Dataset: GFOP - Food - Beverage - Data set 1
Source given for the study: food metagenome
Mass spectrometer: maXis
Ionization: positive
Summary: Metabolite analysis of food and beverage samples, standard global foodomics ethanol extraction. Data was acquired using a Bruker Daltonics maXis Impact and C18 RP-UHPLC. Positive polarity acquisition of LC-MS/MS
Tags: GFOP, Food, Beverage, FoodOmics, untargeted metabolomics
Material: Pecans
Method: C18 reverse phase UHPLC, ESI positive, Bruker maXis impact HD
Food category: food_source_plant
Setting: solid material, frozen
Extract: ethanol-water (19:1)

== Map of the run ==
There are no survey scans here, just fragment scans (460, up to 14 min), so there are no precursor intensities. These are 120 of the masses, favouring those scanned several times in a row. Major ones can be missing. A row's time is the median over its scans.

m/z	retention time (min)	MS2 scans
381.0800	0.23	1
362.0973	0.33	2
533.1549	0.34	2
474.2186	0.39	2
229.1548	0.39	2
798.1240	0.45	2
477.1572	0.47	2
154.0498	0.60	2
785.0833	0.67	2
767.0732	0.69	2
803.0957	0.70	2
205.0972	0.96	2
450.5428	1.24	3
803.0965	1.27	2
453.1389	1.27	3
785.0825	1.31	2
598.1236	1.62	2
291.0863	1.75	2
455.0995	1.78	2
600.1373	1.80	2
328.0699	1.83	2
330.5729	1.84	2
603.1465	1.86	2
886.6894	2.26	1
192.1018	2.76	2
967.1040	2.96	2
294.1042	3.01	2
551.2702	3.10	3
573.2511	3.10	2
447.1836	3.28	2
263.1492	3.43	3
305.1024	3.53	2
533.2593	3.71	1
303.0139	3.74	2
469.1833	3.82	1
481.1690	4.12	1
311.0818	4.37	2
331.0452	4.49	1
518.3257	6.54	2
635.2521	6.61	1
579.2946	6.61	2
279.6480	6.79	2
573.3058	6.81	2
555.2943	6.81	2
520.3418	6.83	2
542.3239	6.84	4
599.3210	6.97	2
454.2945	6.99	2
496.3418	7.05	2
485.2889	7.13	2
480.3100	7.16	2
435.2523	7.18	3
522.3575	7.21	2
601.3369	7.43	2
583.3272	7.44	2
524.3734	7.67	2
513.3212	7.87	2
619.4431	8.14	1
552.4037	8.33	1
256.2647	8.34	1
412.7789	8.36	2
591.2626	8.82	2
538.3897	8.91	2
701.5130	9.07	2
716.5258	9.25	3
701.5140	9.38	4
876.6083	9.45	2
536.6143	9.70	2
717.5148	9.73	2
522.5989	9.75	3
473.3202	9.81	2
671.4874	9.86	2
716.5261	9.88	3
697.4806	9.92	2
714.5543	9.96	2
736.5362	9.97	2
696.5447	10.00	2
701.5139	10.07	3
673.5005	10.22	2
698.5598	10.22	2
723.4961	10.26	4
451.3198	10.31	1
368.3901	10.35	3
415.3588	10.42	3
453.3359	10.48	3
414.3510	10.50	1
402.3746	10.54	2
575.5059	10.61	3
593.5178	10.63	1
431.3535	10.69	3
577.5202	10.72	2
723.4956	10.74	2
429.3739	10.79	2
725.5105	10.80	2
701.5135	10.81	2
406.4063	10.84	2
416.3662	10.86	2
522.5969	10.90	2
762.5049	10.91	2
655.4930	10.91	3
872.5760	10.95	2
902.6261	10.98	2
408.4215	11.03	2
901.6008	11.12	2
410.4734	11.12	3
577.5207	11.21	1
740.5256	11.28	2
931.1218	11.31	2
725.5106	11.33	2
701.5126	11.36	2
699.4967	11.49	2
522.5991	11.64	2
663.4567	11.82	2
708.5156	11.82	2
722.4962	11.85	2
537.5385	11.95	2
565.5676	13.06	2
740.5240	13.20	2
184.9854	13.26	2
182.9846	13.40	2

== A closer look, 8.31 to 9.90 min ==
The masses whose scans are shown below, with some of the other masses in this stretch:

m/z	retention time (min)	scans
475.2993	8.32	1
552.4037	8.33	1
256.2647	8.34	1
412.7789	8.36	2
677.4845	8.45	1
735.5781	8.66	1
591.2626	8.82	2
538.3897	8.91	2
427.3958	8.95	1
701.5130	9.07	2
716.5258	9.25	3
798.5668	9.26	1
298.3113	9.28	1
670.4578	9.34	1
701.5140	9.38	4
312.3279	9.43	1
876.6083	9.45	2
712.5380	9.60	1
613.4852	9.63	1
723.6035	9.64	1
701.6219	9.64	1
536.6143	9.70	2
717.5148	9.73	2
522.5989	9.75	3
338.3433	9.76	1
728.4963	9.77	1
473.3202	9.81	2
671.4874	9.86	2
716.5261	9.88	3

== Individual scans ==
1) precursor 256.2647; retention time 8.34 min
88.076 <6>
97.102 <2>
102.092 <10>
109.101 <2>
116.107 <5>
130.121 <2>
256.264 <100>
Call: [M+H]+ of C16H33NO. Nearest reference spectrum Palmitamide, CCCCCCCCCCCCCCCC(N)=O; the fit is partial, so an isomer is as likely. In shorthand, FA 16:0 amide. Chain isomers are possible. Class: Lipids and lipid-like molecules / Fatty Acyls.
Peak assignments:
256.264: C16H34NO+ (precursor)
116.107: C6H14NO+
109.101: C8H13+
102.092: C5H12NO+
97.102: C7H13+
88.076: C4H10NO+

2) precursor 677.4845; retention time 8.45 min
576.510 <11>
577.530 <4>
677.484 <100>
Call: Tentative composition C34H70NaO11+. This ion alone may not settle the call.

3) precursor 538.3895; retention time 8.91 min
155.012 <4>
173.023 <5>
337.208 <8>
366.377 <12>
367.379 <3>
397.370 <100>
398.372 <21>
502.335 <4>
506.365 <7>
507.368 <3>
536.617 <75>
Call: [M+H]+ of LPE 22:0, C27H56NO7P (rule-based lipid annotation).
Peak assignments:
397.370: C25H49O3+

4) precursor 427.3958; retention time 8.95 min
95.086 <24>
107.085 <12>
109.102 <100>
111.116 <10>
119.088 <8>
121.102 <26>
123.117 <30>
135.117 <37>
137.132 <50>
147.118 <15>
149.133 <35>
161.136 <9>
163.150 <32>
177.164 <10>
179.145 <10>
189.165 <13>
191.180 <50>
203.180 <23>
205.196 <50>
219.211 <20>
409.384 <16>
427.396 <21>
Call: Likely formula C30H50O ([M+H]+, ion C30H51O+). Confidence 0.95. Class: Prenol lipids.
Peak assignments:
427.396: C30H51O+ (precursor)
409.384: C30H49+ loss of H2O
219.211: C16H27+
205.196: C15H25+
203.180: C15H23+
191.180: C14H23+
189.165: C14H21+
177.164: C13H21+
149.133: C11H17+
137.132: C10H17+
135.117: C10H15+
123.117: C9H15+
121.102: C9H13+
111.116: C8H15+
109.102: C8H13+
107.085: C8H11+
95.086: C7H11+

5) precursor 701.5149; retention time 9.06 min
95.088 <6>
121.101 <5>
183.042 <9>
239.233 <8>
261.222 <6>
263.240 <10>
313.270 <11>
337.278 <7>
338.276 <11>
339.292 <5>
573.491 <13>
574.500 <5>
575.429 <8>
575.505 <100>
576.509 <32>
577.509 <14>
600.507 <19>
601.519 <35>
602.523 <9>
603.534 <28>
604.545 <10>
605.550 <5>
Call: Tentatively CCCCCC=CCC=CCCCCCCCC(=O)OCC(COP(=O)(O)OCC)OC(=O)CCCCCCCCCCCCCCC or a related isomer (C39H73O8P, [M+H]+). Confidence 0.53. Class: Glycerophospholipids.
Peak assignments:
604.545: C39H72O4+•
603.534: C39H71O4+ loss of H3PO4
601.519: C39H69O4+
575.505: C37H67O4+
573.491: C37H65O4+
261.222: C18H29O+
183.042: C5H12O5P+
121.101: C9H13+

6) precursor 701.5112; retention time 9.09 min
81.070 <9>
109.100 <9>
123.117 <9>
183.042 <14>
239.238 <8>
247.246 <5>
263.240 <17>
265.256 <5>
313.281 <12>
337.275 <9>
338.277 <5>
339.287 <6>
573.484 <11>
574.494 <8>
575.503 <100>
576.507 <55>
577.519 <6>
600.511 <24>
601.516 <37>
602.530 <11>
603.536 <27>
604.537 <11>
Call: Tentatively CCCCCC=CCC=CCCCCCCCC(=O)OCC(COP(=O)(O)OCC)OC(=O)CCCCCCCCCCCCCCC or a related isomer (C39H73O8P, [M+H]+). Confidence 0.53. Class: Glycerophospholipids.
Peak assignments:
603.536: C39H71O4+ loss of H3PO4
602.530: C39H70O4+•
601.516: C39H69O4+
600.511: C39H68O4+•
577.519: C37H69O4+
575.503: C37H67O4+
339.287: C21H39O3+
337.275: C21H37O3+
239.238: C16H31O+
183.042: C5H12O5P+
123.117: C9H15+
81.070: C6H9+

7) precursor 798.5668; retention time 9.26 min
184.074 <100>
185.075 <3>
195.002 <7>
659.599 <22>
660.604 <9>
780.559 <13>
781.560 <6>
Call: [M+H]+ of PC 36:4;O, C44H80NO9P. Confidence 0.92.
Peak assignments:
780.559: C44H79NO8P+ loss of H2O
659.599: C43H79O4+
184.074: C5H15NO4P+

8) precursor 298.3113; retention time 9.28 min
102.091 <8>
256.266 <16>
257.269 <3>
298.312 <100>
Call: Ion formula C19H40NO+; adduct and structure open. This scan alone may not settle the call.

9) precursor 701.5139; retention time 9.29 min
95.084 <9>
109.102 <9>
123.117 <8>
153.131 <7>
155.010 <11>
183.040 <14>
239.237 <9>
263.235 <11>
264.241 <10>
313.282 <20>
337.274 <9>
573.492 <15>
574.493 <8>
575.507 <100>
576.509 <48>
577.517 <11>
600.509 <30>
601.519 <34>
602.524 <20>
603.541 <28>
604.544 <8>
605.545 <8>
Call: Tentatively CCCCCC=CCC=CCCCCCCCC(=O)OCC(COP(=O)(O)OCC)OC(=O)CCCCCCCCCCCCCCC or a related isomer (C39H73O8P, [M+H]+). Confidence 0.52. Class: Glycerophospholipids.
Peak assignments:
602.524: C39H70O4+•
601.519: C39H69O4+
600.509: C39H68O4+•
577.517: C37H69O4+
575.507: C37H67O4+
573.492: C37H65O4+
337.274: C21H37O3+
263.235: C18H31O+
239.237: C16H31O+
155.010: C3H8O5P+
123.117: C9H15+
109.102: C8H13+

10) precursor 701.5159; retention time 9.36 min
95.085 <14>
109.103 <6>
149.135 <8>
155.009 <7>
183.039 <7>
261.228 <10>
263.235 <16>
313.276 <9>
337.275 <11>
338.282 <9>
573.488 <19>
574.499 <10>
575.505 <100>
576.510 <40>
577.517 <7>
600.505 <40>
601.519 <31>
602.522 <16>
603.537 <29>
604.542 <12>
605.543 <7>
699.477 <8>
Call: Tentatively CCCCCC=CCC=CCCCCCCCC(=O)OCC(COP(=O)(O)OCC)OC(=O)CCCCCCCCCCCCCCC or a related isomer (C39H73O8P, [M+H]+). Confidence 0.52. Class: Glycerophospholipids.
Peak assignments:
603.537: C39H71O4+ loss of H3PO4
601.519: C39H69O4+
577.517: C37H69O4+
575.505: C37H67O4+
574.499: C37H66O4+•
573.488: C37H65O4+
337.275: C21H37O3+
313.276: C19H37O3+
263.235: C18H31O+
95.085: C7H11+

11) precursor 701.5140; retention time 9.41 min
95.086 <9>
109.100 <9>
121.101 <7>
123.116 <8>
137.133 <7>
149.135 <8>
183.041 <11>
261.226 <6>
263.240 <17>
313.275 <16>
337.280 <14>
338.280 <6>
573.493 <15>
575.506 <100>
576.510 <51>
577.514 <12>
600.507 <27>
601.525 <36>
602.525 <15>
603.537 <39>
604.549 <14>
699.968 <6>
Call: Tentatively CCCCCC=CCC=CCCCCCCCC(=O)OCC(COP(=O)(O)OCC)OC(=O)CCCCCCCCCCCCCCC or a related isomer (C39H73O8P, [M+H]+). Confidence 0.52. Class: Glycerophospholipids.
Peak assignments:
603.537: C39H71O4+ loss of H3PO4
576.510: C37H68O4+•
575.506: C37H67O4+
313.275: C19H37O3+
183.041: C5H12O5P+
137.133: C10H17+
123.116: C9H15+
121.101: C9H13+
95.086: C7H11+

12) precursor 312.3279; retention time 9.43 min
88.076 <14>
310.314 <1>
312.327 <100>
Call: Tentative composition C20H42NO+. Confidence 0.69.
Candidates for C20H41NO [M+H]+, with the chance of each:
4-hexadecylmorpholine, CCCCCCCCCCCCCCCCN1CCOCC1, p=0.14
none of these, p=0.86
Peak assignments:
312.327: C20H42NO+ (precursor)
88.076: C4H10NO+

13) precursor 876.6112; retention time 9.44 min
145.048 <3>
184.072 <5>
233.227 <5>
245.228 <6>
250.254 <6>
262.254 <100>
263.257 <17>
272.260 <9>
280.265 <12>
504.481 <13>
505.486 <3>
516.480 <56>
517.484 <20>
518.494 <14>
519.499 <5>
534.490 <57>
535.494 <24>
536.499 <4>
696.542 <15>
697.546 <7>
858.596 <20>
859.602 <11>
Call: A weak lead: Hex2Cer 34:2;O3, C46H85NO14, [M+H]+. Confidence 0.68.
Peak assignments:
859.602: C46H85NO13+•
858.596: C46H84NO13+ loss of H2O
696.542: C40H74NO8+
534.490: C34H64NO3+
518.494: C34H64NO2+
516.480: C34H62NO2+
504.481: C33H62NO2+
280.265: C18H34NO+
272.260: C16H34NO2+
262.254: C18H32N+
250.254: C17H32N+
245.228: C18H29+
233.227: C17H29+

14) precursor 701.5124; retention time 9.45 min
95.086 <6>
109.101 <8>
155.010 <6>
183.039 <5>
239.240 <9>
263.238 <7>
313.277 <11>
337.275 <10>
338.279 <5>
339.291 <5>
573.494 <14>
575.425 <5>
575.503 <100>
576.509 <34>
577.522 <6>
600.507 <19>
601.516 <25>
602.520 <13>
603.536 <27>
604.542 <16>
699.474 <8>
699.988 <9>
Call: Tentatively CCCCCC=CCC=CCCCCCCCC(=O)OCC(COP(=O)(O)OCC)OC(=O)CCCCCCCCCCCCCCC or a related isomer (C39H73O8P, [M+H]+). Confidence 0.52. Class: Glycerophospholipids.
Peak assignments:
604.542: C39H72O4+•
603.536: C39H71O4+ loss of H3PO4
601.516: C39H69O4+
577.522: C37H69O4+
575.503: C37H67O4+
339.291: C21H39O3+
337.275: C21H37O3+
263.238: C18H31O+
155.010: C3H8O5P+
109.101: C8H13+
95.086: C7H11+

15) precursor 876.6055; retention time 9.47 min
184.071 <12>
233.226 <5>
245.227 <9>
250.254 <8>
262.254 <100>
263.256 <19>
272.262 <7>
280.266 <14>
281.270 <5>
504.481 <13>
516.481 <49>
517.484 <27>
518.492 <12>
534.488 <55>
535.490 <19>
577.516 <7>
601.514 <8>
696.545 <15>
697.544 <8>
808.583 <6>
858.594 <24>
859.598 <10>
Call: A weak lead: Hex2Cer 34:2;O3, C46H85NO14, [M+H]+. Confidence 0.68.
Peak assignments:
858.594: C46H84NO13+ loss of H2O
808.583: C42H82NO13+ loss of C4H4O
696.545: C40H74NO8+
577.516: C37H69O4+
534.488: C34H64NO3+
518.492: C34H64NO2+
517.484: C31H65O5+
516.481: C34H62NO2+
504.481: C33H62NO2+
280.266: C18H34NO+
262.254: C18H32N+
250.254: C17H32N+
245.227: C18H29+
233.226: C17H29+

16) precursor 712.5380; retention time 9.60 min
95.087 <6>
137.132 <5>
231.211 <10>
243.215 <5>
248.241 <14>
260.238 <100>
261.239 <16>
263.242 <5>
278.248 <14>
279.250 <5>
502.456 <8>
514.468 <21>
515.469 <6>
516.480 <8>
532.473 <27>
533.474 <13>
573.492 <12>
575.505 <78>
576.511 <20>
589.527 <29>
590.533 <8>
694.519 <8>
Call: A weak lead: HexCer 34:3;O3, C40H73NO9, [M+H]+. Confidence 0.68.
Peak assignments:
575.505: C37H67O4+
573.492: C37H65O4+
532.473: C34H62NO3+
516.480: C34H62NO2+
278.248: C18H32NO+
260.238: C18H30N+
231.211: C17H27+
137.132: C10H17+

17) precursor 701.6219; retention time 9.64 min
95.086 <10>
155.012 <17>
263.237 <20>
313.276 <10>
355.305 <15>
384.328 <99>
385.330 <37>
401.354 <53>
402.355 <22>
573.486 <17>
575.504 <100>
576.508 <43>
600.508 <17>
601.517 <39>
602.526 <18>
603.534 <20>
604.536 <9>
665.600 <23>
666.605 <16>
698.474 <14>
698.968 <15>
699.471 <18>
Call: Tentative composition C44H81N2O4+. Confidence 0.52.
Candidates for C44H80N2O4 [M+H]+, with the chance of each:
CCCCCCC(O)CCCCCCCCCCC(=O)NCc1cccc(CNC(=O)CCCCCCCCCCC(O)CCCCCC)c1, p=0.14
CCCCCCC(O)CCCCCCCCCCC(=O)NCc1ccc(CNC(=O)CCCCCCCCCCC(O)CCCCCC)cc1, p=0.08
none of these, p=0.78
Peak assignments:
666.605: C44H78N2O2+•
665.600: C44H77N2O2+ loss of 2 H2O
603.534: C39H71O4+ loss of C5H10N2
601.517: C39H69O4+
600.508: C39H68O4+•
575.504: C37H67O4+
573.486: C37H65O4+
401.354: C26H45N2O+
384.328: C26H42NO+
263.237: C18H31O+
95.086: C7H11+

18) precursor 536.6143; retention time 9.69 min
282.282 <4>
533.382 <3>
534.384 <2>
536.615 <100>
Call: Tentative composition C37H78N+.

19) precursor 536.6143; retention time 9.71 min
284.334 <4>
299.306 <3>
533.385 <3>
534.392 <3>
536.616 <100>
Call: Tentatively N-methyl-N-octadecyloctadecan-1-amine, CCCCCCCCCCCCCCCCCCN(C)CCCCCCCCCCCCCCCCCC or a related isomer (C37H77N, [M+H]+).

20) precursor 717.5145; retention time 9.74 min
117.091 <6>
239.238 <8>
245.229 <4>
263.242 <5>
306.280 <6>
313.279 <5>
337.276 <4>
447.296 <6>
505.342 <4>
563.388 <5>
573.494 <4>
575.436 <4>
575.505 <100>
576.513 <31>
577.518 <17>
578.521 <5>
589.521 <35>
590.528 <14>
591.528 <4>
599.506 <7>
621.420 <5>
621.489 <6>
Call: Tentative composition C39H74O9P+. This scan alone may not settle the call. Confidence 0.61.
Candidates for C39H73O9P [M+H]+, with the chance of each:
Phosphatidyl ethanol, CCCCCCC=CCCCCCCCC(=O)OC(COC(=O)CCCCCCCC=CCCCCCCCC)COP(=O)(O)OCCO, p=0.16
CCCCCCC=CCCCCCCCCCC(=O)OC(COC(=O)CCCCCCCC=CCCCCCC)COP(=O)(O)OCCO, p=0.14
none of these, p=0.70
Peak assignments:
621.489: C34H70O7P+ loss of C5H4O2
590.528: C38H70O4+•
589.521: C38H69O4+
577.518: C37H69O4+
576.513: C37H68O4+•
575.505: C37H67O4+
337.276: C21H37O3+
239.238: C16H31O+
117.091: C6H13O2+

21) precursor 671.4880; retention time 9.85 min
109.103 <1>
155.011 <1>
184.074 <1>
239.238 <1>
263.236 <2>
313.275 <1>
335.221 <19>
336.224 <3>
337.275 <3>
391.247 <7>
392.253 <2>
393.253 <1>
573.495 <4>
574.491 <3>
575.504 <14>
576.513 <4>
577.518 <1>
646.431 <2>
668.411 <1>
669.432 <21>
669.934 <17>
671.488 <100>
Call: Tentative composition C39H68NaO7+. This ion alone may not settle the call.

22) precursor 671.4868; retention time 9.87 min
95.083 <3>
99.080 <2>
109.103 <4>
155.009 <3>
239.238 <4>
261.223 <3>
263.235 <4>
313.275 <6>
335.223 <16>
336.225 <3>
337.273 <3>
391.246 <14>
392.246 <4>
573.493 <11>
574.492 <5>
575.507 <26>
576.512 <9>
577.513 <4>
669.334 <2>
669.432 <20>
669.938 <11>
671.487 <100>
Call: Tentative composition C39H68NaO7+.
Peak assignments:
671.487: C39H68NaO7+ (precursor)
575.507: C37H67O4+ loss of C2HNaO3
335.223: C20H31O4+
313.275: C19H37O3+
261.223: C18H29O+
239.238: C16H31O+
99.080: C6H11O+

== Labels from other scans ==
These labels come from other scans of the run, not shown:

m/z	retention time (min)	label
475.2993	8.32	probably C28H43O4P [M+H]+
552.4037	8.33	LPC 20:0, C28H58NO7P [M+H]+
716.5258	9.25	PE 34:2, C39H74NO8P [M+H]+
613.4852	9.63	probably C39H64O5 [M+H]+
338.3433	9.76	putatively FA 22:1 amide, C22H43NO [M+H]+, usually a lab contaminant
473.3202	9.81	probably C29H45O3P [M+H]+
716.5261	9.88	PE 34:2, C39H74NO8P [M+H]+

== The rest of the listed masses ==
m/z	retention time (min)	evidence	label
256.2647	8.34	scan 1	tentatively Palmitamide or an isomer, C16H33NO [M+H]+, usually a lab contaminant
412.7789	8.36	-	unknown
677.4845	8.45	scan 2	tentatively C34H70NaO11+
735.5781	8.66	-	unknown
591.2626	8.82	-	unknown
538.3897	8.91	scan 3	LPE 22:0, C27H56NO7P [M+H]+
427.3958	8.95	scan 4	probably C30H50O [M+H]+
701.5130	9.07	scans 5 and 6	tentatively CCCCCC=CCC=CCCCCCCCC(=O)OCC(COP(=O)(O)OCC)OC(=O)CCCCCCCCCCCCCCC or an isomer, C39H73O8P [M+H]+
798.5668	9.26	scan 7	PC 36:4;O, C44H80NO9P [M+H]+
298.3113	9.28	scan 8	probably C19H40NO+
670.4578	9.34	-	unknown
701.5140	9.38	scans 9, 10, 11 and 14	tentatively CCCCCC=CCC=CCCCCCCCC(=O)OCC(COP(=O)(O)OCC)OC(=O)CCCCCCCCCCCCCCC or an isomer, C39H73O8P [M+H]+
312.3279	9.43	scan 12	tentatively C20H42NO+
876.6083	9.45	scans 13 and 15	tentatively Hex2Cer 34:2;O3, C46H85NO14 [M+H]+
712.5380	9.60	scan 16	tentatively HexCer 34:3;O3, C40H73NO9 [M+H]+
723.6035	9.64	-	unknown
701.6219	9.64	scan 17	tentatively C44H81N2O4+
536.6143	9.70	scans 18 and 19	tentatively N-methyl-N-octadecyloctadecan-1-amine or an isomer, C37H77N [M+H]+, usually a lab contaminant
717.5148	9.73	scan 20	tentatively C39H74O9P+
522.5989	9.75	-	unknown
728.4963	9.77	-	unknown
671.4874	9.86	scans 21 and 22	tentatively C39H68NaO7+